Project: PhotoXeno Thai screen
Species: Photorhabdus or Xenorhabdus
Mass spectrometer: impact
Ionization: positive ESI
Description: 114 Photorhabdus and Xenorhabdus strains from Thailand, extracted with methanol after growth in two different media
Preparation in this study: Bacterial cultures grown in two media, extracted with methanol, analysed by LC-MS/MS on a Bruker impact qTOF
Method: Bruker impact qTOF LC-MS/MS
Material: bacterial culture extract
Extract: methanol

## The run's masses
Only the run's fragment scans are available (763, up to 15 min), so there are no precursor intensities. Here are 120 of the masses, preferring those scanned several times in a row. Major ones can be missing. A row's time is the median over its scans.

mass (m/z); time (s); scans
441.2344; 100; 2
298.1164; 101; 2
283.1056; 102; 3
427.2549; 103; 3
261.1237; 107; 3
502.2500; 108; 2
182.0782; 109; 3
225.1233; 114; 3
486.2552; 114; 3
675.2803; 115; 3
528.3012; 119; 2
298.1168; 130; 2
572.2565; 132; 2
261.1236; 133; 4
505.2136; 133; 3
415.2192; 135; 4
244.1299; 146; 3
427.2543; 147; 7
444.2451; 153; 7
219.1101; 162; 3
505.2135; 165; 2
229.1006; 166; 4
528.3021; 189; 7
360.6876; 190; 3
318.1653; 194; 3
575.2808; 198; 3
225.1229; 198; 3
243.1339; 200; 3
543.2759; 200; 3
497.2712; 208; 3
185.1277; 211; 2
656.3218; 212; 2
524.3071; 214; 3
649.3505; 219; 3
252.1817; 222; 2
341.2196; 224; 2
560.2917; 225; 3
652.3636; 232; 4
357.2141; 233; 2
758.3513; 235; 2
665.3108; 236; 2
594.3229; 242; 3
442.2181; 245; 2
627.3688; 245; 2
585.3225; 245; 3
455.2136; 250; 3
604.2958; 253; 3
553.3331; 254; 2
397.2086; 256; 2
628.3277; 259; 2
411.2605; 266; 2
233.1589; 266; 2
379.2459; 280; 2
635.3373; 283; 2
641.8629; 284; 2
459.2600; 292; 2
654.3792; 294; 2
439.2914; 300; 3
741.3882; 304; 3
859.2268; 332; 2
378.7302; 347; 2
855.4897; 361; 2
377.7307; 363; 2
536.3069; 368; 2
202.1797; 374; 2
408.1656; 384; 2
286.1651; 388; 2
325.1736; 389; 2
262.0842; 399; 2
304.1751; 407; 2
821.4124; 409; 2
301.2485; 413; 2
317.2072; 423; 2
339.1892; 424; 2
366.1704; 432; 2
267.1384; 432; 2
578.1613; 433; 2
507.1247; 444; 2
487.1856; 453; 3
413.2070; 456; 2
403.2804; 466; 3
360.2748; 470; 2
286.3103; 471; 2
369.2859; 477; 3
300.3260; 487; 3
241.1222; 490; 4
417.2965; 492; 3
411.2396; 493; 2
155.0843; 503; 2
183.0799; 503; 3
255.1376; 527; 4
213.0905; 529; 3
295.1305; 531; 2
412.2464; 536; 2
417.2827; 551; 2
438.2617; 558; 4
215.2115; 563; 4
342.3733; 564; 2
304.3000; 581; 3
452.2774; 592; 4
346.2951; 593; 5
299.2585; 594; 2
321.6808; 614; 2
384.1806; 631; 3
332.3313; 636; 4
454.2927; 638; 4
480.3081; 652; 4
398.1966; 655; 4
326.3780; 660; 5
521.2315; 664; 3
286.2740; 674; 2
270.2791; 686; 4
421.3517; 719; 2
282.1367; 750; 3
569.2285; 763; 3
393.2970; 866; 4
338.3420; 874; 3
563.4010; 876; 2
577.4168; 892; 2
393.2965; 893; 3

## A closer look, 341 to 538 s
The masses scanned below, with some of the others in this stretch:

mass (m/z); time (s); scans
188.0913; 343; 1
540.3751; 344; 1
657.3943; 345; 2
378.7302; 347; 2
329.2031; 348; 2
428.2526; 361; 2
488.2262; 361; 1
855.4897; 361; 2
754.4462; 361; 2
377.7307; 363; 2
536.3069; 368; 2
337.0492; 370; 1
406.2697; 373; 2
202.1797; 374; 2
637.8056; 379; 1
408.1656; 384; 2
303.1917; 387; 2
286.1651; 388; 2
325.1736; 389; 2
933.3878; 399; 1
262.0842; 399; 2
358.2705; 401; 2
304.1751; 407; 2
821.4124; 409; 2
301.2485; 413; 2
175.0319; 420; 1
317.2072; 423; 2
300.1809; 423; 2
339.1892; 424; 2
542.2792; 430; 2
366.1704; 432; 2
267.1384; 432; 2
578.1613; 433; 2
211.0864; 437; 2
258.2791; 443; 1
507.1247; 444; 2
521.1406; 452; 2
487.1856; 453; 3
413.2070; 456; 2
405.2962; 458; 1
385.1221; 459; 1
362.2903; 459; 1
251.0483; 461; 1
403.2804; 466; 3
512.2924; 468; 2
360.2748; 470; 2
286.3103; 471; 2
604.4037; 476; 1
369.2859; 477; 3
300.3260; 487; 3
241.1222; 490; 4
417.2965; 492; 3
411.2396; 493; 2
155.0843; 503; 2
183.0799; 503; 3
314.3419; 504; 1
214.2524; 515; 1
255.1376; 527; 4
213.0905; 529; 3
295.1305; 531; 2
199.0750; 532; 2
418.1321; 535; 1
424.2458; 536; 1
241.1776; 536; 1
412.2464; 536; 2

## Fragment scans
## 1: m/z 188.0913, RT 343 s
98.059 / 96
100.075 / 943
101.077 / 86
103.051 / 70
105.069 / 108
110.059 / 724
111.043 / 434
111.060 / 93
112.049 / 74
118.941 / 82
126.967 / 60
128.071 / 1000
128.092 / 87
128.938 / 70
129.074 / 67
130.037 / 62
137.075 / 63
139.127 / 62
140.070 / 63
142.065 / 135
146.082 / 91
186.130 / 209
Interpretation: The ion is C8H14NO4+. (p = 1.00)

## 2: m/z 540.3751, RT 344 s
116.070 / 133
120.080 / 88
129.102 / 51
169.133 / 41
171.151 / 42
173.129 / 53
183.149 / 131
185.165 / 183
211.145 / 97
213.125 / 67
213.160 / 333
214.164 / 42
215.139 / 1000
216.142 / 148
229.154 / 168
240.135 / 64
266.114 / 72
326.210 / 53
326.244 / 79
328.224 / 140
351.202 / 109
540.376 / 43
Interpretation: Likely formula C27H49N5O6 ([M+H]+, ion C27H50N5O6+). (p = 0.91)

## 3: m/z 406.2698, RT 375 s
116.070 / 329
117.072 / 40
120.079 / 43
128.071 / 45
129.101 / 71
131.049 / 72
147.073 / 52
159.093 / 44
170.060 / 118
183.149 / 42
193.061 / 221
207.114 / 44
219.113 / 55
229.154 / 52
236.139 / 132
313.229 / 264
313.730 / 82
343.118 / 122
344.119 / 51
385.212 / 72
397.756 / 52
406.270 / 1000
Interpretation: Candidate ion formulas, none certain: C19H40N3O4S+, score 0.08. Fragments with one fitting formula: 116.070 C5H10NO2+.

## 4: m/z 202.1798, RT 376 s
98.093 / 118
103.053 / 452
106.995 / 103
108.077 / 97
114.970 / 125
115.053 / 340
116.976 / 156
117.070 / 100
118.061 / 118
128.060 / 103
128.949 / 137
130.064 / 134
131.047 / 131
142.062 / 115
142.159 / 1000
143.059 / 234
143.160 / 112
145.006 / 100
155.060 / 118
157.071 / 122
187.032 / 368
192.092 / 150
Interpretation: Best ion formula, uncertain: C11H24NO2+. Some main peaks are unassigned, so the spectrum may be mixed.

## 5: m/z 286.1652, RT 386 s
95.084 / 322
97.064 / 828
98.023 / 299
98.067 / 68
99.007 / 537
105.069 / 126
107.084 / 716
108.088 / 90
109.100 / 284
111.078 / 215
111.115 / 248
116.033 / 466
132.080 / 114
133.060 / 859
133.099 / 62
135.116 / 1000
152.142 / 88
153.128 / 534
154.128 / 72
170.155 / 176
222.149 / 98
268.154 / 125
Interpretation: Precursor loses H2O to 268.154. Fragments with one fitting formula: 170.155 C10H20NO+, 116.033 C4H6NO3+, 111.115 C8H15+.

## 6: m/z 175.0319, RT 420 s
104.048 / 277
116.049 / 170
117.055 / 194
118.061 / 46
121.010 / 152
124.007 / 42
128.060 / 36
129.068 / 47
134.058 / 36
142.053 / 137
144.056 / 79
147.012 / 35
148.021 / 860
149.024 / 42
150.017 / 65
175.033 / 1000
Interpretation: Likely formula C9H6N2S ([M+H]+, ion C9H7N2S+). (p = 0.94)

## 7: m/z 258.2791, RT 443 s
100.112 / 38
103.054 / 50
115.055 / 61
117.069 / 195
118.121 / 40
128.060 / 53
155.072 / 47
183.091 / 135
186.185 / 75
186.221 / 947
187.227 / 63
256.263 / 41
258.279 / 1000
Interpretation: Candidate ion formulas, none certain: C16H36NO+, score 0.34.

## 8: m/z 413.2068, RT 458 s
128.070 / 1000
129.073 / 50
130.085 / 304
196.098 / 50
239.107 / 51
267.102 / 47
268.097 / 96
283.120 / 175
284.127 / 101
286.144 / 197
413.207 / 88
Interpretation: Candidate ion formulas, none certain: C23H29N2O5+, score 0.62; C20H33N2O5S+, score 0.38. Top candidate: [M+H]+ of C23H28N2O5.

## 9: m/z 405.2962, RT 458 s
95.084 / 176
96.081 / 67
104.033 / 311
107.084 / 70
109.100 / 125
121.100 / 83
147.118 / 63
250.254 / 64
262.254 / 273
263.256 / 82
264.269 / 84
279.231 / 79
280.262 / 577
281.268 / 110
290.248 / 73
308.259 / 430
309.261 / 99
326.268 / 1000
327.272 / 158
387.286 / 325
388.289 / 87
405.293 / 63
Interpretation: Likely formula C20H40N2O6 ([M+H]+, ion C20H41N2O6+). (p = 0.77)

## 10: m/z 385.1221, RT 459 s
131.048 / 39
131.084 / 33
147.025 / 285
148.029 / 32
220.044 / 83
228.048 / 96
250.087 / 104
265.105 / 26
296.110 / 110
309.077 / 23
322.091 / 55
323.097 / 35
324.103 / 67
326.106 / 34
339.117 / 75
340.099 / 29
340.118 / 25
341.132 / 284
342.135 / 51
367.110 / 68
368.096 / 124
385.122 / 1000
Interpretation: Best ion formula, uncertain: C20H21N2O4S+. (p = 0.56)

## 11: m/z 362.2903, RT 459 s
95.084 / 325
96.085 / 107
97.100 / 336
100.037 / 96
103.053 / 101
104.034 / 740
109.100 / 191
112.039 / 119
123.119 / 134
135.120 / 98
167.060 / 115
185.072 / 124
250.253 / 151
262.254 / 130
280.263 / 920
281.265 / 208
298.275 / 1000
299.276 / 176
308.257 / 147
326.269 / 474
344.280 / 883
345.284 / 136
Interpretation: Candidate ion formulas, none certain: C19H40NO5+, score 0.81. Top candidate: [M+H]+ of C19H39NO5. Precursor loses H2O to 344.280, 2 H2O to 326.269, 3 H2O to 308.257, CH2O2 + H2O to 298.275. Fragments with one fitting formula: 97.100 C7H13+.

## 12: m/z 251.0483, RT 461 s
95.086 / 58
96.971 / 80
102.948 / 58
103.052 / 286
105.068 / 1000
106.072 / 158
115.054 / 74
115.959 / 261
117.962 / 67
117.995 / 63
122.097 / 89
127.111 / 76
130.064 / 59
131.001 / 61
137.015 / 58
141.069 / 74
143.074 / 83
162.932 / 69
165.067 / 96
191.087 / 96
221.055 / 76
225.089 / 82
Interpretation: Unassigned.

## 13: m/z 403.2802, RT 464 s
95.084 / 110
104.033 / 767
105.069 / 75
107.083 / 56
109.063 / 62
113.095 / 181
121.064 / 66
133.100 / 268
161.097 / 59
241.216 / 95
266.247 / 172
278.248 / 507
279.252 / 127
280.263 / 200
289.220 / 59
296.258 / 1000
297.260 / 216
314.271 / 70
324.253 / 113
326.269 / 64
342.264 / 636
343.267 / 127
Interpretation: Candidate ion formulas, none certain: C20H39N2O6+, score 0.09. Fragments with one fitting formula: 104.033 C3H6NO3+.

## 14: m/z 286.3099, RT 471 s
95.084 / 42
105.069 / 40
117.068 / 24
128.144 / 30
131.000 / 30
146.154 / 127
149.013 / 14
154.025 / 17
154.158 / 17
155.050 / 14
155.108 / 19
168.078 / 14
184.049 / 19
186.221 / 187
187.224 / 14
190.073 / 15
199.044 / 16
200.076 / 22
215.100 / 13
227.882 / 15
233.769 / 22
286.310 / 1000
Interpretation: Candidate ion formulas, none certain: C18H40NO+, score 0.53. Top candidate: [M+H]+ of C18H39NO. Fragments with one fitting formula: 146.154 C8H20NO+, 128.144 C8H18N+.

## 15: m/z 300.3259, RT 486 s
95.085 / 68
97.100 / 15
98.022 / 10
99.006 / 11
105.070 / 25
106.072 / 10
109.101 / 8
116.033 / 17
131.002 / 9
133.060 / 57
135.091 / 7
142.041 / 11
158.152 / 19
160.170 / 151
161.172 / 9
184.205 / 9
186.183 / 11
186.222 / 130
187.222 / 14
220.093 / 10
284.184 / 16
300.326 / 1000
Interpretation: Best ion formula, uncertain: C19H42NO+. (p = 0.51)

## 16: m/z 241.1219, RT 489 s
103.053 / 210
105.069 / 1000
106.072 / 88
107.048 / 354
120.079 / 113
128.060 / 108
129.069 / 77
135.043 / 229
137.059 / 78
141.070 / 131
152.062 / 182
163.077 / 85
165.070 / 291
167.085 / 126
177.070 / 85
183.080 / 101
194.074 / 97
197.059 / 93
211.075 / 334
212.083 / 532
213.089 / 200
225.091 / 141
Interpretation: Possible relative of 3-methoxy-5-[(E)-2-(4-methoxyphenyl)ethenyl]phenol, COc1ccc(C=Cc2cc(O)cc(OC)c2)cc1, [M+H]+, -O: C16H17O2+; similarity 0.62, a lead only. Candidate ion formulas, none certain: C16H17O2+, score 0.87.

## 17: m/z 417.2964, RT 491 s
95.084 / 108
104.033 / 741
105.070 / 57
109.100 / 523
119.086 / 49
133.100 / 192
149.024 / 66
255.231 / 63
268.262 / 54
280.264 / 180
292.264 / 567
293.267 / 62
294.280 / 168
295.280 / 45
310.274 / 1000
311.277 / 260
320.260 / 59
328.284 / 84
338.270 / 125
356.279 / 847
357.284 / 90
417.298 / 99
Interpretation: Likely formula C21H40N2O6 ([M+H]+, ion C21H41N2O6+). (p = 0.78)

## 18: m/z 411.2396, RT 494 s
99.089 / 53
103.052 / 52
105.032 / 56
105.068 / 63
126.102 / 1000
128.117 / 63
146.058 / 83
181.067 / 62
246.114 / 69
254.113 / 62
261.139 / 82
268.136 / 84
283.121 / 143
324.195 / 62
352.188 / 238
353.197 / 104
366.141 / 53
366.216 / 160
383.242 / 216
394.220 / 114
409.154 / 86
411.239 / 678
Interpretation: Precursor loses CO to 383.242, CH3NO to 366.216. Fragments with one fitting formula: 99.089 C5H11N2+.

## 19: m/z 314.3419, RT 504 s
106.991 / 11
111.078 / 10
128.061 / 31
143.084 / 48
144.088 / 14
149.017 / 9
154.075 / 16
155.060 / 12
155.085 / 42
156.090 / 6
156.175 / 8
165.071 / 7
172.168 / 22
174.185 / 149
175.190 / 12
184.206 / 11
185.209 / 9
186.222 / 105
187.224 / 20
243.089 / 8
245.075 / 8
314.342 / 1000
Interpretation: Candidate ion formulas, none certain: C20H44NO+, score 0.42. Fragments with one fitting formula: 174.185 C10H24NO+, 156.175 C10H22N+.

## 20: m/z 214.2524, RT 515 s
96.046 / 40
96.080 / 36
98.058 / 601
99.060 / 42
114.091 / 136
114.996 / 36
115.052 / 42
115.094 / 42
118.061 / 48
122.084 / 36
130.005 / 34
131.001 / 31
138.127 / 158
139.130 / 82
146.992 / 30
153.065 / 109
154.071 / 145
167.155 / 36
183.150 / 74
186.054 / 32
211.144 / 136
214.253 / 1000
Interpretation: No confident match or formula.

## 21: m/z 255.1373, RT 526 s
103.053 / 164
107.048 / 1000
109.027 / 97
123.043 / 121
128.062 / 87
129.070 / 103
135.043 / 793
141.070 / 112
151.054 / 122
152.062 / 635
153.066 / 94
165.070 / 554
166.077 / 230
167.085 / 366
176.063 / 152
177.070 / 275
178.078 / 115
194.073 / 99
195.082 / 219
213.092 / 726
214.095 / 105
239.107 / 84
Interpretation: Reads as calcium adduct ion (CaC14H24Na+). (p = 0.52)

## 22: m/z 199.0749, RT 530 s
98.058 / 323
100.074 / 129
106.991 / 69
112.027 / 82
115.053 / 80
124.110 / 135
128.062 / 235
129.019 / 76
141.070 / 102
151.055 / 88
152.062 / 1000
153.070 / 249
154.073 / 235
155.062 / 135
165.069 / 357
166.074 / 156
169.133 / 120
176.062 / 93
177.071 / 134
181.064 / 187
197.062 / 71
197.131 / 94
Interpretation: Best ion formula, uncertain: C13H11O2+. A better scan would help confirm this. (p = 0.85)

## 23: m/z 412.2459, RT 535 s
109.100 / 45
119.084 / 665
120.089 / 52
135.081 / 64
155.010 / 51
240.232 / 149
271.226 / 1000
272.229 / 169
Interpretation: [M+H]+ of C18H38NO7P. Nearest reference: LPE 13:0; the fit is partial. Branching and the place of the chain on the backbone are not determined.

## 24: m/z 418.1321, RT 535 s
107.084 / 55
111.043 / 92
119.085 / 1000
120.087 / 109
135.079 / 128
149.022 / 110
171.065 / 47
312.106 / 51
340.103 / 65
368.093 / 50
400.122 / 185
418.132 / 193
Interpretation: Candidate ion formulas, none certain: C17H24NO11+, score 0.81. Top candidate: [M+H]+ of C17H23NO11. Precursor loses H2O to 400.122.

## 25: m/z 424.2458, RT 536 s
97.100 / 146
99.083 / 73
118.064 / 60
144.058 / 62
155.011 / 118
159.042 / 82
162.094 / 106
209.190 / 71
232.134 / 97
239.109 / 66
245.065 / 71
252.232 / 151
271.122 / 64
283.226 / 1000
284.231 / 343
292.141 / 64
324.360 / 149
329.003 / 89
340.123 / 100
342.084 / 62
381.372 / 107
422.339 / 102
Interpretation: A weak lead: LPE 14:1, C19H38NO7P, [M+H]+. (p = 0.67)

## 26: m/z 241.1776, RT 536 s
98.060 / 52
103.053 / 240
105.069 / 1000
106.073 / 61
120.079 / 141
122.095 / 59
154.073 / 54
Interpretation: Candidate ion formulas, none certain: C14H25O3+, score 0.17.

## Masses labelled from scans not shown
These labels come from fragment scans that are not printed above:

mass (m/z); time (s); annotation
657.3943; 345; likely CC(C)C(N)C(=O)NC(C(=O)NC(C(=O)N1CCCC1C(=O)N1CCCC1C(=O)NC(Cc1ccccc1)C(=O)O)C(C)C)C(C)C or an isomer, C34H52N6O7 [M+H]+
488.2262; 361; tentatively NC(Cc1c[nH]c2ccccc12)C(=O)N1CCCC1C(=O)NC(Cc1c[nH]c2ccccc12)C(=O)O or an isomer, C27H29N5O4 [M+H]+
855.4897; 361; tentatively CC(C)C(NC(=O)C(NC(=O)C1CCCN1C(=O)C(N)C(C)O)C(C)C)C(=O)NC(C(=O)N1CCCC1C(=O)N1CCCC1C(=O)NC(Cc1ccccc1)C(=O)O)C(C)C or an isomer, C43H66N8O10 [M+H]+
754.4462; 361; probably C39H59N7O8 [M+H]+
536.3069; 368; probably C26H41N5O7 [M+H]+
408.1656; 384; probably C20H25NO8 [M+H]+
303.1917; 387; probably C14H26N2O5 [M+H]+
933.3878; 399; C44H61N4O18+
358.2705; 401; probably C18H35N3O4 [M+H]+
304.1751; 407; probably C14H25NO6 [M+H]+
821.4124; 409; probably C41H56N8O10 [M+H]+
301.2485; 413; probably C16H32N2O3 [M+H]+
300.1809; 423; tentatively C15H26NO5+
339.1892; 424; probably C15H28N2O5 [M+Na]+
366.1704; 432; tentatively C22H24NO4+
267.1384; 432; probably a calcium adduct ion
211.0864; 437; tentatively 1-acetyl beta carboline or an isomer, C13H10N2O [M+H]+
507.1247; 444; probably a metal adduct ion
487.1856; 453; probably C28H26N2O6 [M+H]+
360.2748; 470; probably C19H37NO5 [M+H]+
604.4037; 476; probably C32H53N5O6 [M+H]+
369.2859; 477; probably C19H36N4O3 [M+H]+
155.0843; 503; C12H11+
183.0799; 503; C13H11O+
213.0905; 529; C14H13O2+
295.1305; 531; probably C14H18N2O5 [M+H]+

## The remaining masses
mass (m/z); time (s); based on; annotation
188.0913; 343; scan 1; C8H14NO4+
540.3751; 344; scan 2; probably C27H49N5O6 [M+H]+
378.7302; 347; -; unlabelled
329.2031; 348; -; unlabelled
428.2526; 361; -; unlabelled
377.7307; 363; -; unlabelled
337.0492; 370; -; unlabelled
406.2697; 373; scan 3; unlabelled
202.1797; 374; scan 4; tentatively C11H24NO2+ (the spectrum may be mixed)
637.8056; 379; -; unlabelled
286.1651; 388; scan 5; unlabelled
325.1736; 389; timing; probably [M+Na]+ of the molecule that gives 303.1917 (C14H26N2O5)
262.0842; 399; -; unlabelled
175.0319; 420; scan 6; probably C9H6N2S [M+H]+
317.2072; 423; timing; probably [M+H]+ of the molecule that gives 339.1892 (C15H28N2O5)
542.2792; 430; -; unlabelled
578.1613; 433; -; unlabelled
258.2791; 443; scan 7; unlabelled
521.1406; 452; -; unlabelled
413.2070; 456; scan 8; unlabelled
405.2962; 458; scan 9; probably C20H40N2O6 [M+H]+
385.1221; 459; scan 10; tentatively C20H21N2O4S+
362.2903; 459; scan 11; unlabelled
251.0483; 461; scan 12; unlabelled
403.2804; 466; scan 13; unlabelled
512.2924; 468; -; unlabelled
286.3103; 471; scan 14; unlabelled
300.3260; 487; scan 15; tentatively C19H42NO+
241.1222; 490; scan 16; unlabelled
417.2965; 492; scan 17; probably C21H40N2O6 [M+H]+
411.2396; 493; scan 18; unlabelled
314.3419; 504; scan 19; unlabelled
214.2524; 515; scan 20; unlabelled
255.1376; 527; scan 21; probably a calcium adduct ion
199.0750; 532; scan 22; tentatively C13H11O2+
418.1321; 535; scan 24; unlabelled
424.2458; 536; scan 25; tentatively LPE 14:1, C19H38NO7P [M+H]+
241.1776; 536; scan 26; unlabelled
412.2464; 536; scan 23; tentatively LPE 13:0 or an isomer, C18H38NO7P [M+H]+, often an added standard

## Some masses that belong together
- At 387 s, 2 masses probably come from one molecule, C14H26N2O5: 303.1917 [M+H]+ and 325.1736 [M+Na]+.
- At 424 s, 2 masses probably come from one molecule, C15H28N2O5: 339.1892 [M+Na]+ and 317.2072 [M+H]+.